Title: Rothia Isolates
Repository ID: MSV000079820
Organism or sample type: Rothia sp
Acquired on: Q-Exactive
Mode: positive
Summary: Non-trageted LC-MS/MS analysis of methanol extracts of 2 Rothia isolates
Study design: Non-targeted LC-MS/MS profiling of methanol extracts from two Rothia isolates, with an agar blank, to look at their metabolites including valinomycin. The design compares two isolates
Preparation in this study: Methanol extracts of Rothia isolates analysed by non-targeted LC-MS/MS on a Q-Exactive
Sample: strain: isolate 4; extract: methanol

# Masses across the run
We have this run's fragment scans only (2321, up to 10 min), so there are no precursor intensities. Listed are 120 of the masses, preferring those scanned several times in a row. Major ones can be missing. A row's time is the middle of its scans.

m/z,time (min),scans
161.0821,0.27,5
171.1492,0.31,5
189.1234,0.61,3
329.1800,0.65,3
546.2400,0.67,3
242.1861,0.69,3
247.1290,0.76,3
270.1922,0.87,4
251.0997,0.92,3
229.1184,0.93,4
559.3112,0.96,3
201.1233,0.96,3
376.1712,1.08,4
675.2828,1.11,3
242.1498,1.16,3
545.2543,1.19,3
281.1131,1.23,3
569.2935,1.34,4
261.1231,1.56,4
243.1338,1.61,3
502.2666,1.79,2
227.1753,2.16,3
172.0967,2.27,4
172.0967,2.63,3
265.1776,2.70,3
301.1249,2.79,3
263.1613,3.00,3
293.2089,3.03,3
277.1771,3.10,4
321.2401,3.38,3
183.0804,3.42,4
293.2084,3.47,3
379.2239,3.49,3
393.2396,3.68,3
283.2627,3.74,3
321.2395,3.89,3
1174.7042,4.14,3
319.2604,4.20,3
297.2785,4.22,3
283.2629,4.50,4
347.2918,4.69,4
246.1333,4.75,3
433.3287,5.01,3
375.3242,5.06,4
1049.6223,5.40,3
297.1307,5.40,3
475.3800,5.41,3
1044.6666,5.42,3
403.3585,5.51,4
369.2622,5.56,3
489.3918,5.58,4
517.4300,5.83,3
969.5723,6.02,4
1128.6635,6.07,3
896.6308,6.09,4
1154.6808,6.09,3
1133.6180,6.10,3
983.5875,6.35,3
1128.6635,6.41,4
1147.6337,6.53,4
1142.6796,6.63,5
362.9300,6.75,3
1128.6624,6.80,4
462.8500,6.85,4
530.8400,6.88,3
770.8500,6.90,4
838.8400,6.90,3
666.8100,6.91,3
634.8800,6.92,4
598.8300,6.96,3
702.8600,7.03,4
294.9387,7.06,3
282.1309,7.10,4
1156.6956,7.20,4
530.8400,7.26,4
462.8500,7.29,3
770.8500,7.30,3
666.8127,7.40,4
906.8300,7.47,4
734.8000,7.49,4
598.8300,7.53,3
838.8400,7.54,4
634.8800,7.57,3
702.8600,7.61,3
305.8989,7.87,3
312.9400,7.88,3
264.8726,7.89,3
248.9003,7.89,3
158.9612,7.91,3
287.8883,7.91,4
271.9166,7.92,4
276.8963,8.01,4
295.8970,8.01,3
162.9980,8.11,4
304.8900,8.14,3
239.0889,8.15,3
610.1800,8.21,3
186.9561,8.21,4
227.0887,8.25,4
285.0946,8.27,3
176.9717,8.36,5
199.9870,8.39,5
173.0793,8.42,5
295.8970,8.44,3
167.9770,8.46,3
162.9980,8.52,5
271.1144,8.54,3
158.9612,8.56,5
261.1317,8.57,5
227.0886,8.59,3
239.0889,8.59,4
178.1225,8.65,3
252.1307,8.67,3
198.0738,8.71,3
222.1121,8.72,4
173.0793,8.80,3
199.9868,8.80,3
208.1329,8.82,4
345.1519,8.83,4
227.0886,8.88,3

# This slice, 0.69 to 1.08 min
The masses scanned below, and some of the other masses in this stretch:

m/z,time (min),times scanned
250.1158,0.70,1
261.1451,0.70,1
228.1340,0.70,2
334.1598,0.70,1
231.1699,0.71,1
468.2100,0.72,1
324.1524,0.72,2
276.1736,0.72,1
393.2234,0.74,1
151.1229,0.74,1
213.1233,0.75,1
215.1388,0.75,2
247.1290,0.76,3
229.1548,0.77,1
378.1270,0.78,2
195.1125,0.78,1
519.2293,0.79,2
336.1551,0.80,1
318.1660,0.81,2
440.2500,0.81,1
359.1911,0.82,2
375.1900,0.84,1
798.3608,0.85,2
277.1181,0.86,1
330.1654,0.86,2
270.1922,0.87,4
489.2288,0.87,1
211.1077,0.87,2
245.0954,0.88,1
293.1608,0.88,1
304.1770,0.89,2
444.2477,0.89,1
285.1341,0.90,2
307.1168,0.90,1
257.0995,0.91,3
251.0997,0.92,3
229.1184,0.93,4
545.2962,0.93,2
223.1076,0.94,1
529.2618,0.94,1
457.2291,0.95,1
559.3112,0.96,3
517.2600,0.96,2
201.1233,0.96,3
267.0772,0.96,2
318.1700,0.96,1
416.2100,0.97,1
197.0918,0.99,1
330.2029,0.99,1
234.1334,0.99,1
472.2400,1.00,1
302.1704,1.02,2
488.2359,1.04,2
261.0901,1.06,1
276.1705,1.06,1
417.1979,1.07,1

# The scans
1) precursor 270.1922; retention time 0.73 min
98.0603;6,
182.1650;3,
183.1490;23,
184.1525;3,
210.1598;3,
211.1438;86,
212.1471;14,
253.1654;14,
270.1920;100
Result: [M+H]+ of C12H23N5O2; a weak lead is cyclo(L-Leu-Arg), CC(C)CC1NC(=O)C(CCCNC(=N)N)NC1=O or something close to it. Estimated probability 0.51. Likely class: Carboxylic acids and derivatives.
Fragment ions: 98.0603: C5H8NO+ | 183.1490: C10H19N2O+ loss of C2H5N3O | 211.1438: C11H19N2O2+ loss of CH5N3 | 253.1654: C12H21N4O2+ loss of NH3 | 270.1920: precursor
Candidates for C12H23N5O2 [M+H]+, with the chance of each: cyclo(L-Leu-Arg), CC(C)CC1NC(=O)C(CCCNC(=N)N)NC1=O: 0.36 | CCC(C)C1NC(=O)C(CCCNC(=N)N)NC1=O (in silico): 0.08 | none of these: 0.56

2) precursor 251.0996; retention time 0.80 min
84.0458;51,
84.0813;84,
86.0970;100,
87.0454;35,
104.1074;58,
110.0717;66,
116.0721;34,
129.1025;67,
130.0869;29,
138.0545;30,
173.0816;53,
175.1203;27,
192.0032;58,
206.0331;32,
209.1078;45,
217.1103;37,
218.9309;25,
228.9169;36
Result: Fragments with one fitting formula: 130.0869 C6H12NO2+, 129.1025 C6H13N2O+, 104.1074 C5H14NO+, 86.0970 C5H12N+, 84.0813 C5H10N+. Often a marker: 104.1074 (choline), 86.0970 (leucine or isoleucine immonium), 84.0813 (lysine or pipecolate immonium); isomers are possible.

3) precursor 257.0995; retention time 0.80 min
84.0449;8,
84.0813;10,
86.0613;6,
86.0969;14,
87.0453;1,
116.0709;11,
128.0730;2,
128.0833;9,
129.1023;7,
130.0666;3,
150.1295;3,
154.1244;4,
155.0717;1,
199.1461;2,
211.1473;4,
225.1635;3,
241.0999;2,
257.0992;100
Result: Fragments with one fitting formula: 116.0709 C5H10NO2+, 86.0969 C5H12N+, 84.0813 C5H10N+, 84.0449 C4H6NO+. Often a marker: 86.0969 (leucine or isoleucine immonium), 84.0813 (lysine or pipecolate immonium), 84.0449 (glutamate or glutamine fragment); isomers are possible.

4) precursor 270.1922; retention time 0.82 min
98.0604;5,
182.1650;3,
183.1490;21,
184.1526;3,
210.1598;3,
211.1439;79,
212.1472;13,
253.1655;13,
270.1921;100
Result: [M+H]+ of C12H23N5O2; a weak lead is cyclo(L-Leu-Arg), CC(C)CC1NC(=O)C(CCCNC(=N)N)NC1=O or something close to it. Estimated probability 0.51. Likely class: Carboxylic acids and derivatives.
Fragment ions: 98.0604: C5H8NO+ | 183.1490: C10H19N2O+ loss of C2H5N3O | 211.1439: C11H19N2O2+ loss of CH5N3 | 253.1655: C12H21N4O2+ loss of NH3 | 270.1921: precursor
Candidates for C12H23N5O2 [M+H]+, with the chance of each: cyclo(L-Leu-Arg), CC(C)CC1NC(=O)C(CCCNC(=N)N)NC1=O: 0.36 | CCC(C)C1NC(=O)C(CCCNC(=N)N)NC1=O (in silico): 0.08 | none of these: 0.56

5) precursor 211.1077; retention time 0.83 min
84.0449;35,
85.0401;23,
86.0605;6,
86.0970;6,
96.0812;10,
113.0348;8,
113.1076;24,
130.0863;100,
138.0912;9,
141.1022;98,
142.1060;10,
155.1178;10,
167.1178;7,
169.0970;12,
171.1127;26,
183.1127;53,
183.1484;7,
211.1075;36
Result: Best ion formula, uncertain: C10H15N2O3+. Estimated probability 0.78. Likely class: Carboxylic acids and derivatives.
Fragment ions: 84.0449: C4H6NO+ | 85.0401: C3H5N2O+ | 86.0605: C4H8NO+ | 86.0970: C5H12N+ | 96.0812: C6H10N+ | 113.0348: C4H5N2O2+ loss of C6H10O | 113.1076: C6H13N2+ loss of C4H2O3 | 130.0863: C6H12NO2+ loss of C4H3NO | 138.0912: C8H12NO+ loss of C2H3NO2 | 141.1022: C7H13N2O+ loss of C3H2O2 | 155.1178: C8H15N2O+ loss of C2O2 | 167.1178: C9H15N2O+ loss of CO2 | 169.0970: C8H13N2O2+ loss of C2H2O | 183.1127: C9H15N2O2+ loss of CO | 211.1075: precursor

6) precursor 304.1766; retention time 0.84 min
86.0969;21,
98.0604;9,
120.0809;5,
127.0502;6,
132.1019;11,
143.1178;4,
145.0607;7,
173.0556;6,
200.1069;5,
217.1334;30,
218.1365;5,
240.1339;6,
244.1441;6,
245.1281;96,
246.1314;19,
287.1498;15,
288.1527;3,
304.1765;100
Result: Likely N=C(N)NCCCC1NC(=O)C(Cc2ccccc2)NC1=O or a close isomer (C15H21N5O2, [M+H]+). Estimated probability 0.74. Likely class: Carboxylic acids and derivatives.
Fragment ions: 86.0969: C5H12N+ | 98.0604: C5H8NO+ | 120.0809: C8H10N+ | 127.0502: C5H7N2O2+ | 132.1019: C6H14NO2+ | 143.1178: C7H15N2O+ | 200.1069: C13H14NO+ | 217.1334: C13H17N2O+ loss of C2H5N3O | 244.1441: C14H18N3O+ loss of CH4N2O | 245.1281: C14H17N2O2+ loss of CH5N3 | 287.1498: C15H19N4O2+ loss of NH3 | 304.1765: precursor

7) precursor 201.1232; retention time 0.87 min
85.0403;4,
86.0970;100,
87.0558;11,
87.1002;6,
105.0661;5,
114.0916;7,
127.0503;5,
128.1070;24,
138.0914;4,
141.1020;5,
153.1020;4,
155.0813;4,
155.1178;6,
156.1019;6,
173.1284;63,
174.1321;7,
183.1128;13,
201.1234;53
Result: The ion is C9H17N2O3+. Estimated probability 1.00. Likely class: Carboxylic acids and derivatives.
Fragment ions: 85.0403: C3H5N2O+ | 86.0970: C5H12N+ | 87.0558: C3H7N2O+ | 105.0661: C3H9N2O2+ loss of C6H8O | 114.0916: C6H12NO+ loss of C3H5NO2 | 127.0503: C5H7N2O2+ loss of C4H10O | 128.1070: C7H14NO+ loss of C2H3NO2 | 141.1020: C7H13N2O+ loss of C2H4O2 | 155.1178: C8H15N2O+ loss of CH2O2 | 156.1019: C8H14NO2+ loss of CH3NO | 173.1284: C8H17N2O2+ loss of CO | 183.1128: C9H15N2O2+ loss of H2O | 201.1234: precursor

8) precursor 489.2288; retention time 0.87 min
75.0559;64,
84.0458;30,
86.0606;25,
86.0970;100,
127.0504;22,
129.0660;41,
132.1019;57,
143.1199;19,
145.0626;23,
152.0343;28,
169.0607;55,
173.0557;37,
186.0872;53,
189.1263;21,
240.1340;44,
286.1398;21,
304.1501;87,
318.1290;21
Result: Fragments with one fitting formula: 173.0557 C6H9N2O4+, 169.0607 C7H9N2O3+, 132.1019 C6H14NO2+, 129.0660 C5H9N2O2+, 127.0504 C5H7N2O2+, 86.0970 C5H12N+, 86.0606 C4H8NO+, 75.0559 C2H7N2O+. Often a marker: 86.0970 (leucine or isoleucine immonium); isomers are possible.

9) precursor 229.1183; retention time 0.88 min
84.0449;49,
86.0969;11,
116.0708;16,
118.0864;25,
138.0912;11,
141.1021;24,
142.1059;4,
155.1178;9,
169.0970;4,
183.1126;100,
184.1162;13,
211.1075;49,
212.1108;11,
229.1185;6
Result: The ion is C10H17N2O4+. Estimated probability 1.00. Likely class: Carboxylic acids and derivatives. Possibly formed in the source.
Fragment ions: 84.0449: C4H6NO+ | 86.0969: C5H12N+ | 116.0708: C5H10NO2+ | 118.0864: C5H12NO2+ | 138.0912: C8H12NO+ loss of C2H5NO3 | 141.1021: C7H13N2O+ loss of C3H4O3 | 155.1178: C8H15N2O+ loss of C2H2O3 | 169.0970: C8H13N2O2+ loss of C2H4O2 | 183.1126: C9H15N2O2+ loss of CH2O2 | 211.1075: C10H15N2O3+ loss of H2O | 229.1185: precursor

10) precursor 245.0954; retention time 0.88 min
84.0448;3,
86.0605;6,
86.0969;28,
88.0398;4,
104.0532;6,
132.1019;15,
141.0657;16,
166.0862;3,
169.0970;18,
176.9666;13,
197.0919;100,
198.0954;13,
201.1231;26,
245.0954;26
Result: Likely formula C10H16N2O3S ([M+H]+, ion C10H17N2O3S+). Estimated probability 0.93. Likely class: Carboxylic acids and derivatives.
Fragment ions: 86.0605: C4H8NO+ | 86.0969: C5H12N+ | 104.0532: C4H10NS+ | 132.1019: C6H14NO2+ | 141.0657: C6H9N2O2+ | 169.0970: C8H13N2O2+ loss of C2H4OS | 197.0919: C9H13N2O3+ loss of CH4S | 201.1231: C9H17N2O3+ loss of CS | 245.0954: precursor
Candidates for C10H16N2O3S [M+H]+, with the chance of each: CSCCC1NC(=O)C2CC(O)CN2C1=O: 0.43 | CSCCC1N=C(O)C2CCC(O)N2C1=O (in silico): 0.06 | CSCCC1NC(=O)C2C(O)CCN2C1=O (in silico): 0.03 | none of these: 0.48

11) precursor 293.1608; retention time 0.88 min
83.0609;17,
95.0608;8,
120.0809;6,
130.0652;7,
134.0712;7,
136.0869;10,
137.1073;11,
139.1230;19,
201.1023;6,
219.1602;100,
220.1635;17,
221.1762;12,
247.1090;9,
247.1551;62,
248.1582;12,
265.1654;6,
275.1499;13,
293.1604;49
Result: The ion is C14H21N4O3+. Estimated probability 0.99. Likely class: Carboxylic acids and derivatives.
Fragment ions: 83.0609: C4H7N2+ | 95.0608: C5H7N2+ | 120.0809: C8H10N+ | 130.0652: C9H8N+ | 134.0712: C7H8N3+ | 136.0869: C7H10N3+ | 137.1073: C8H13N2+ | 139.1230: C8H15N2+ | 201.1023: C12H13N2O+ loss of C2H8N2O2 | 219.1602: C12H19N4+ loss of C2H2O3 | 221.1762: C12H21N4+ loss of C2O3 | 247.1551: C13H19N4O+ loss of CH2O2 | 265.1654: C13H21N4O2+ loss of CO | 275.1499: C14H19N4O2+ loss of H2O | 293.1604: precursor
Candidates for C14H20N4O3 [M+H]+, with the chance of each: CC(C)CC1NC=CN(C(Cc2cnc[nH]2)C(=O)O)C1=O (in silico): 0.10 | none of these: 0.90

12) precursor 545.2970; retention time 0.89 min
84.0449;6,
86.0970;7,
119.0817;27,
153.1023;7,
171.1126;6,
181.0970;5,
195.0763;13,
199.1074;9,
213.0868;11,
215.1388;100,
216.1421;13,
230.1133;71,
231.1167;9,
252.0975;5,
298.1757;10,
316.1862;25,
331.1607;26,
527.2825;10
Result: Ranked ion formulas (unconfirmed): C28H41N4O7+ 0.44. Fragments with one fitting formula: 171.1126 C8H15N2O2+, 153.1023 C8H13N2O+, 119.0817 C4H11N2O2+, 86.0970 C5H12N+, 84.0449 C4H6NO+.

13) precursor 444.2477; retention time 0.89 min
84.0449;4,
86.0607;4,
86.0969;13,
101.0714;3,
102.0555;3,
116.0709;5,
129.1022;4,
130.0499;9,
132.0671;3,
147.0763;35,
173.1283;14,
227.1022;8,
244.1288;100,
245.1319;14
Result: Likely formula C19H33N5O7 ([M+H]+, ion C19H34N5O7+). Estimated probability 0.97.
Fragment ions: 86.0607: C4H8NO+ | 86.0969: C5H12N+ | 116.0709: C5H10NO2+ | 129.1022: C6H13N2O+ | 130.0499: C5H8NO3+ | 147.0763: C5H11N2O3+ | 173.1283: C8H17N2O2+ | 227.1022: C10H15N2O4+ | 244.1288: C10H18N3O4+
Candidates for C19H33N5O7 [M+H]+, with the chance of each: CCC(C)C(NC(=O)C(N)CO)C(=O)N1CCCC1C(=O)NC(CCC(N)=O)C(=O)O (in silico): 0.13 | CC(C)CC(NC(=O)C(N)CO)C(=O)N1CCCC1C(=O)NC(CCC(N)=O)C(=O)O (in silico): 0.06 | none of these: 0.81

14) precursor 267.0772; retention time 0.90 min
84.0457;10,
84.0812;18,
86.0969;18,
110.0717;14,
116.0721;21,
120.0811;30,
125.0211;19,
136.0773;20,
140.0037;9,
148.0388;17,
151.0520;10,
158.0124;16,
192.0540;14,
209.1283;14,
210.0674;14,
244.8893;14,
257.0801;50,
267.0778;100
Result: Comes out with scan 10, and the two masses fit one molecule, C10H16N2O3S, as [M+H]+ there and [M+Na]+ here. So this ion is probably C10H16N2NaO3S+.

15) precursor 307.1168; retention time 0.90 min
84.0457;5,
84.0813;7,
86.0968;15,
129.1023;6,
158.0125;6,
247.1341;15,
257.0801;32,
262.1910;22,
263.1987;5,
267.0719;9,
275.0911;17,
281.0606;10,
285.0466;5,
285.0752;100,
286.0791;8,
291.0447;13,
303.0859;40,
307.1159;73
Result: Best ion formula, uncertain: C15H16N4NaO2+. Another ion of the same compound would help confirm this.

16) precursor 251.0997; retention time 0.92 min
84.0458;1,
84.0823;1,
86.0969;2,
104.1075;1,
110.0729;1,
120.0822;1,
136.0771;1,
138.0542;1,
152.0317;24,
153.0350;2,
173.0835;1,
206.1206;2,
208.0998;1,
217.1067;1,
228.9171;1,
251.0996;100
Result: Likely formula C10H16N2O4 ([M+Na]+, ion C10H16N2NaO4+). Estimated probability 0.87. Likely class: Carboxylic acids and derivatives. A better scan would help confirm this.
Fragment ions: 86.0969: C5H12N+ | 104.1075: C5H14NO+ | 152.0317: C5H7NNaO3+ loss of C5H9NO | 251.0996: precursor
Candidates for C10H16N2O4 [M+Na]+, with the chance of each: Pyroglutamylvaline, CC(C)C(NC(=O)C1CCC(=O)N1)C(=O)O: 0.11 | 3-(3,6-dioxo-5-propan-2-ylpiperazin-2-yl)propanoic acid, CC(C)C1NC(=O)C(CCC(=O)O)NC1=O: 0.05 | none of these: 0.84

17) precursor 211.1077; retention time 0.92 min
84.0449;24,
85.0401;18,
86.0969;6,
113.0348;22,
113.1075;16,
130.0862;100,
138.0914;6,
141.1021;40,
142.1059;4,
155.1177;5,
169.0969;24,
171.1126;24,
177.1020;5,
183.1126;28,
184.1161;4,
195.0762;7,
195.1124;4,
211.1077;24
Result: Best ion formula, uncertain: C10H15N2O3+. Estimated probability 0.78. Likely class: Carboxylic acids and derivatives.
Fragment ions: 84.0449: C4H6NO+ | 85.0401: C3H5N2O+ | 86.0969: C5H12N+ | 113.0348: C4H5N2O2+ loss of C6H10O | 113.1075: C6H13N2+ loss of C4H2O3 | 130.0862: C6H12NO2+ loss of C4H3NO | 138.0914: C8H12NO+ loss of C2H3NO2 | 141.1021: C7H13N2O+ loss of C3H2O2 | 155.1177: C8H15N2O+ loss of C2O2 | 169.0969: C8H13N2O2+ loss of C2H2O | 183.1126: C9H15N2O2+ loss of CO | 195.0762: C9H11N2O3+ loss of CH4 | 211.1077: precursor

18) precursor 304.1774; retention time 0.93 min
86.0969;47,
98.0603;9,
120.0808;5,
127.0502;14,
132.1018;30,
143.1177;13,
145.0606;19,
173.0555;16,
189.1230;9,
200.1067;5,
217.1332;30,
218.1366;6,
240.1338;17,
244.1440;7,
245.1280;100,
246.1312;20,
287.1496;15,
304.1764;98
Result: Likely N=C(N)NCCCC1NC(=O)C(Cc2ccccc2)NC1=O or a close isomer (C15H21N5O2, [M+H]+). Estimated probability 0.71. Likely class: Carboxylic acids and derivatives.
Fragment ions: 86.0969: C5H12N+ | 98.0603: C5H8NO+ | 120.0808: C8H10N+ | 127.0502: C5H7N2O2+ | 132.1018: C6H14NO2+ | 143.1177: C7H15N2O+ | 200.1067: C13H14NO+ | 217.1332: C13H17N2O+ loss of C2H5N3O | 244.1440: C14H18N3O+ loss of CH4N2O | 245.1280: C14H17N2O2+ loss of CH5N3 | 287.1496: C15H19N4O2+ loss of NH3 | 304.1764: precursor

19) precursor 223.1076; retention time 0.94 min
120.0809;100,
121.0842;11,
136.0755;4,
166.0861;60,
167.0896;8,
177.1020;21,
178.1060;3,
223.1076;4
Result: Neutral formula C11H14N2O3 ([M+H]+); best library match Glycyl-L-phenylalanine, SMILES c1ccccc1CC(NC(=O)CN)C(=O)O. (Carboxylic acids and derivatives).
Fragment ions: 120.0809: C8H10N+ phenylalanine immonium | 166.0861: C9H12NO2+ from *NC(Cc1ccccc1)C(=O)O | 177.1020: C10H13N2O+ loss of CH2O2 | 223.1076: precursor

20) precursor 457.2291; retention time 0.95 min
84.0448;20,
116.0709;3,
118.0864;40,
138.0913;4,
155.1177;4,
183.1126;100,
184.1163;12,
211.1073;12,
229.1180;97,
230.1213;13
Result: Comes out with scan 16, and together they fit one molecule, C10H16N2O4, as [M+Na]+ there and [2M+H]+ here. The ion is then C20H33N4O8+.
Fragment ions: 84.0448: C4H6NO+ | 118.0864: C5H12NO2+ | 138.0913: C8H12NO+ | 155.1177: C8H15N2O+ | 183.1126: C9H15N2O2+ | 211.1073: C10H15N2O3+ | 229.1180: C10H17N2O4+

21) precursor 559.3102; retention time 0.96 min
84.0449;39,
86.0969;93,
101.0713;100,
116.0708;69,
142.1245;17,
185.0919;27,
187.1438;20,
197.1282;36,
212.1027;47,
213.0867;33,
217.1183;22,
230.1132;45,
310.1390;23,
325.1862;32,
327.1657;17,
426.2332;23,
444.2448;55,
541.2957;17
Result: Likely formula C24H42N6O9 ([M+H]+, ion C24H43N6O9+). Estimated probability 0.98. Likely class: Polypeptides.
Fragment ions: 84.0449: C4H6NO+ | 86.0969: C5H12N+ | 101.0713: C4H9N2O+ | 116.0708: C5H10NO2+ | 185.0919: C8H13N2O3+ | 187.1438: C9H19N2O2+ | 197.1282: C10H17N2O2+ | 212.1027: C9H14N3O3+ | 213.0867: C9H13N2O4+ | 217.1183: C9H17N2O4+ | 230.1132: C9H16N3O4+ | 310.1390: C14H20N3O5+ | 426.2332: C19H32N5O6+ | 444.2448: C19H34N5O7+

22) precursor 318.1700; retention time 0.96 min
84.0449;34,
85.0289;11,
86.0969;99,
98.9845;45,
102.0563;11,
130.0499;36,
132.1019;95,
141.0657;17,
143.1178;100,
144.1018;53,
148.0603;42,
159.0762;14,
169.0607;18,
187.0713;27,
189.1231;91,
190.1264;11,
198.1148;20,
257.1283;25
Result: Fragments with one fitting formula: 144.1018 C7H14NO2+, 143.1178 C7H15N2O+, 141.0657 C6H9N2O2+, 132.1019 C6H14NO2+, 130.0499 C5H8NO3+, 86.0969 C5H12N+, 85.0289 C4H5O2+, 84.0449 C4H6NO+. Often a marker: 86.0969 (leucine or isoleucine immonium), 84.0449 (glutamate or glutamine fragment); isomers are possible.

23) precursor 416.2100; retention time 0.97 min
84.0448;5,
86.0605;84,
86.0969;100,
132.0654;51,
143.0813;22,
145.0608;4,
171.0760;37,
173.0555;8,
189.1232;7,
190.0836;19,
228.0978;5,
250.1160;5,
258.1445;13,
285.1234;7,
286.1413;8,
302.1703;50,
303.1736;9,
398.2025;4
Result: Fragments with one fitting formula: 173.0555 C6H9N2O4+, 171.0760 C7H11N2O3+, 143.0813 C6H11N2O2+, 132.0654 C5H10NO3+, 86.0969 C5H12N+, 86.0605 C4H8NO+. Often a marker: 86.0969 (leucine or isoleucine immonium); isomers are possible.

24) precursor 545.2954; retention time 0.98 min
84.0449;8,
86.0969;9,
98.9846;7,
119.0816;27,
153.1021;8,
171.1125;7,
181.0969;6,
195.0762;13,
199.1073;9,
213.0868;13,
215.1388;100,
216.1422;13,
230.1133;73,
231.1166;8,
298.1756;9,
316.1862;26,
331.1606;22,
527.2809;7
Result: Likely formula C23H40N6O9 ([M+H]+, ion C23H41N6O9+). Estimated probability 0.98. Likely class: Carboxylic acids and derivatives.
Fragment ions: 84.0449: C4H6NO+ | 86.0969: C5H12N+ | 119.0816: C4H11N2O2+ | 153.1021: C8H13N2O+ | 171.1125: C8H15N2O2+ | 181.0969: C9H13N2O2+ | 195.0762: C9H11N2O3+ | 199.1073: C9H15N2O3+ | 213.0868: C9H13N2O4+ | 215.1388: C10H19N2O3+ | 230.1133: C9H16N3O4+ | 298.1756: C14H24N3O4+ | 316.1862: C14H26N3O5+ | 331.1606: C13H23N4O6+ | 527.2809: C23H39N6O8+ loss of H2O
Candidates for C23H40N6O9 [M+H]+, with the chance of each: CC(C)C(NC(=O)C1CCCN1C(=O)C(NC(=O)C(CCC(N)=O)NC(=O)C(N)C(C)O)C(C)O)C(=O)O (in silico): 0.22 | none of these: 0.78

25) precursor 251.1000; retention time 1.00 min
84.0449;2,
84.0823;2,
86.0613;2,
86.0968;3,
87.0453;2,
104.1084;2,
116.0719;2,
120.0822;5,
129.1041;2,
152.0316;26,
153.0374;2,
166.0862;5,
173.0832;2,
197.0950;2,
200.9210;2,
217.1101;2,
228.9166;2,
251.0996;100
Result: [M+Na]+ of C10H16N2O4; a weak lead is Pyroglutamylvaline, CC(C)C(NC(=O)C1CCC(=O)N1)C(=O)O or something close to it. Estimated probability 0.57. Likely class: Carboxylic acids and derivatives. Another ion of the same compound would help confirm this.
Fragment ions: 84.0449: C4H6NO+ | 86.0968: C5H12N+ | 152.0316: C5H7NNaO3+ loss of C5H9NO | 166.0862: C9H12NO2+ loss of CH4NNaO2 | 251.0996: precursor

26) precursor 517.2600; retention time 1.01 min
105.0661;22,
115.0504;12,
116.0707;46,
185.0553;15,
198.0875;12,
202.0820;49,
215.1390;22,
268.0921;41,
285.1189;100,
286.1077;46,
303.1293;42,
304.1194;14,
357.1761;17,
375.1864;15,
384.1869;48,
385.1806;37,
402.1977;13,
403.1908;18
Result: Likely formula C21H36N6O9 ([M+H]+, ion C21H37N6O9+). Estimated probability 0.95. Likely class: Carboxylic acids and derivatives.
Fragment ions: 105.0661: C3H9N2O2+ | 115.0504: C4H7N2O2+ | 116.0707: C5H10NO2+ | 185.0553: C7H9N2O4+ | 198.0875: C8H12N3O3+ | 202.0820: C7H12N3O4+ | 215.1390: C10H19N2O3+ | 268.0921: C11H14N3O5+ | 303.1293: C11H19N4O6+ | 357.1761: C15H25N4O6+ | 375.1864: C15H27N4O7+ | 384.1869: C16H26N5O6+ | 402.1977: C16H28N5O7+

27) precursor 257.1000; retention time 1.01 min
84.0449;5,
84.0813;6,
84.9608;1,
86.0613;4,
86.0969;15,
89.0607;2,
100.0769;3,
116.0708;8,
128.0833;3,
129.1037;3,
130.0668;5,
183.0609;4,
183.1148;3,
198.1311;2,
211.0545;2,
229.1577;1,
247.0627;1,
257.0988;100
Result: Fragments with one fitting formula: 116.0708 C5H10NO2+, 86.0969 C5H12N+, 84.0813 C5H10N+, 84.0449 C4H6NO+. Often a marker: 86.0969 (leucine or isoleucine immonium), 84.0813 (lysine or pipecolate immonium), 84.0449 (glutamate or glutamine fragment); isomers are possible.

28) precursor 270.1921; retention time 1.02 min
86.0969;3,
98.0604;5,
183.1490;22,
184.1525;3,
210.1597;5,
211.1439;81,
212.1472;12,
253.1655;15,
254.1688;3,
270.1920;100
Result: [M+H]+ of C12H23N5O2; a weak lead is cyclo(L-Leu-Arg), CC(C)CC1NC(=O)C(CCCNC(=N)N)NC1=O or something close to it. Estimated probability 0.50. Likely class: Carboxylic acids and derivatives.
Fragment ions: 98.0604: C5H8NO+ | 183.1490: C10H19N2O+ loss of C2H5N3O | 210.1597: C11H20N3O+ loss of CH4N2O | 211.1439: C11H19N2O2+ loss of CH5N3 | 253.1655: C12H21N4O2+ loss of NH3 | 270.1920: precursor
Candidates for C12H23N5O2 [M+H]+, with the chance of each: cyclo(L-Leu-Arg), CC(C)CC1NC(=O)C(CCCNC(=N)N)NC1=O: 0.42 | CCC(C)C1NC(=O)C(CCCNC(=N)N)NC1=O (in silico): 0.08 | none of these: 0.50

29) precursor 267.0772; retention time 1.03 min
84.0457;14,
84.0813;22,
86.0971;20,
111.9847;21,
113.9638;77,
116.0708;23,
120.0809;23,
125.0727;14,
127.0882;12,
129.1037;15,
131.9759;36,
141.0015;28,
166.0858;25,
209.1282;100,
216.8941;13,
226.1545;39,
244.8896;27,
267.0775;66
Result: Comes out with scan 10, and the two masses fit one molecule, C10H16N2O3S, as [M+H]+ there and [M+Na]+ here. That would make the ion C10H16N2NaO3S+.

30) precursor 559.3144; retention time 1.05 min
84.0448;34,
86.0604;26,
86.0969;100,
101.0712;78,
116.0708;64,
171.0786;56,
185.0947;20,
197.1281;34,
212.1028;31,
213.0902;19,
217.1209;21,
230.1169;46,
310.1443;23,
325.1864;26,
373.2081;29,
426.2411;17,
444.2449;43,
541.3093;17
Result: Fragments with one fitting formula: 116.0708 C5H10NO2+, 101.0712 C4H9N2O+, 86.0969 C5H12N+, 86.0604 C4H8NO+, 84.0448 C4H6NO+. Often a marker: 86.0969 (leucine or isoleucine immonium), 84.0448 (glutamate or glutamine fragment); isomers are possible.

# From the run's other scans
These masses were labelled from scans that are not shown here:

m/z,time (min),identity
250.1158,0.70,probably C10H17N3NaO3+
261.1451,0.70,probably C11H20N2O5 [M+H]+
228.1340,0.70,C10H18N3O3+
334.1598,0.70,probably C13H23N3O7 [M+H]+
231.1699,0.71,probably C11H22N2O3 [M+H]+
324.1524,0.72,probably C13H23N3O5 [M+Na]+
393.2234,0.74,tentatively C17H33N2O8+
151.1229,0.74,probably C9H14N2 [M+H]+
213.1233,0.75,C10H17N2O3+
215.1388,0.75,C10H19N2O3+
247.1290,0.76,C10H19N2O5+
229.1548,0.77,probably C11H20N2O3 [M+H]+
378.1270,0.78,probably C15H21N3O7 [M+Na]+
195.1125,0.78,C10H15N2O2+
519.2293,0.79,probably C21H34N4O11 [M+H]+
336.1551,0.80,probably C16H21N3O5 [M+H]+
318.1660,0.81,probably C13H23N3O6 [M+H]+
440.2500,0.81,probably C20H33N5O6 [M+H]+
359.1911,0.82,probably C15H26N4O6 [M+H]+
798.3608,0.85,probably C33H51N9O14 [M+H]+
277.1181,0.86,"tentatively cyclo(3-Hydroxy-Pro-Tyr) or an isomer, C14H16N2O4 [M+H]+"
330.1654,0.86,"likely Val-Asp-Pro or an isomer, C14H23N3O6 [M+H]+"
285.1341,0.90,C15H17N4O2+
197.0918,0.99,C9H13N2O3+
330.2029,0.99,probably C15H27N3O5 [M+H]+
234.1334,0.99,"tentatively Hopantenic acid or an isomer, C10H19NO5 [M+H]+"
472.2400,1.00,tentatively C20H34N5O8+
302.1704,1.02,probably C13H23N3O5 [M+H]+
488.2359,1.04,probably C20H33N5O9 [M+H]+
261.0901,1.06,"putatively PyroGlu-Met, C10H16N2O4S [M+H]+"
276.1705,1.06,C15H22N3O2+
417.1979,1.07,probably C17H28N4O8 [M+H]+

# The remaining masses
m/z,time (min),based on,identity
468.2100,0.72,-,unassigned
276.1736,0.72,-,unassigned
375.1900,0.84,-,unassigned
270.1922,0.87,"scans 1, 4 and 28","tentatively cyclo(L-Leu-Arg) or an isomer, C12H23N5O2 [M+H]+"
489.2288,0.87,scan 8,unassigned
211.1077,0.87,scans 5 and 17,tentatively C10H15N2O3+
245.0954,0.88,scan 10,probably C10H16N2O3S [M+H]+
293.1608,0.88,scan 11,C14H21N4O3+
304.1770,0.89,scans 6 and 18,"likely N=C(N)NCCCC1NC(=O)C(Cc2ccccc2)NC1=O or an isomer, C15H21N5O2 [M+H]+"
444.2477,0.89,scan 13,probably C19H33N5O7 [M+H]+
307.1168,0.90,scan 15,tentatively C15H16N4NaO2+
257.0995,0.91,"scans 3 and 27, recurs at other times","unassigned (perhaps background, or a peak's tail)"
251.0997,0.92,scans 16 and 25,"tentatively Pyroglutamylvaline or an isomer, C10H16N2O4 [M+Na]+"
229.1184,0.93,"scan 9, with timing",probably [M+H]+ of the molecule that gives 251.0997 (tentatively Pyroglutamylvaline or an isomer)
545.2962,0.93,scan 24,probably C23H40N6O9 [M+H]+
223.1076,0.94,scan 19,"putatively Glycyl-L-phenylalanine, C11H14N2O3 [M+H]+"
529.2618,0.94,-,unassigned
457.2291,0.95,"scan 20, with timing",probably [2M+H]+ of the molecule that gives 251.0997 (tentatively Pyroglutamylvaline or an isomer)
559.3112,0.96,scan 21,probably C24H42N6O9 [M+H]+
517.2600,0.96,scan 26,probably C21H36N6O9 [M+H]+
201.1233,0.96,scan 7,C9H17N2O3+
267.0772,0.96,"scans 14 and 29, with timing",probably [M+Na]+ of the molecule that gives 245.0954 (C10H16N2O3S)
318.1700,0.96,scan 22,unassigned
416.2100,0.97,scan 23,unassigned

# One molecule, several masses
- At 0.88 min, 2 masses probably come from one molecule, C10H16N2O3S: 245.0954 [M+H]+ and 267.0772 [M+Na]+.
- At 0.92 min, 3 masses probably come from one molecule, tentatively Pyroglutamylvaline or an isomer (C10H16N2O4): 251.0997 [M+Na]+, 229.1184 [M+H]+ and 457.2291 [2M+H]+.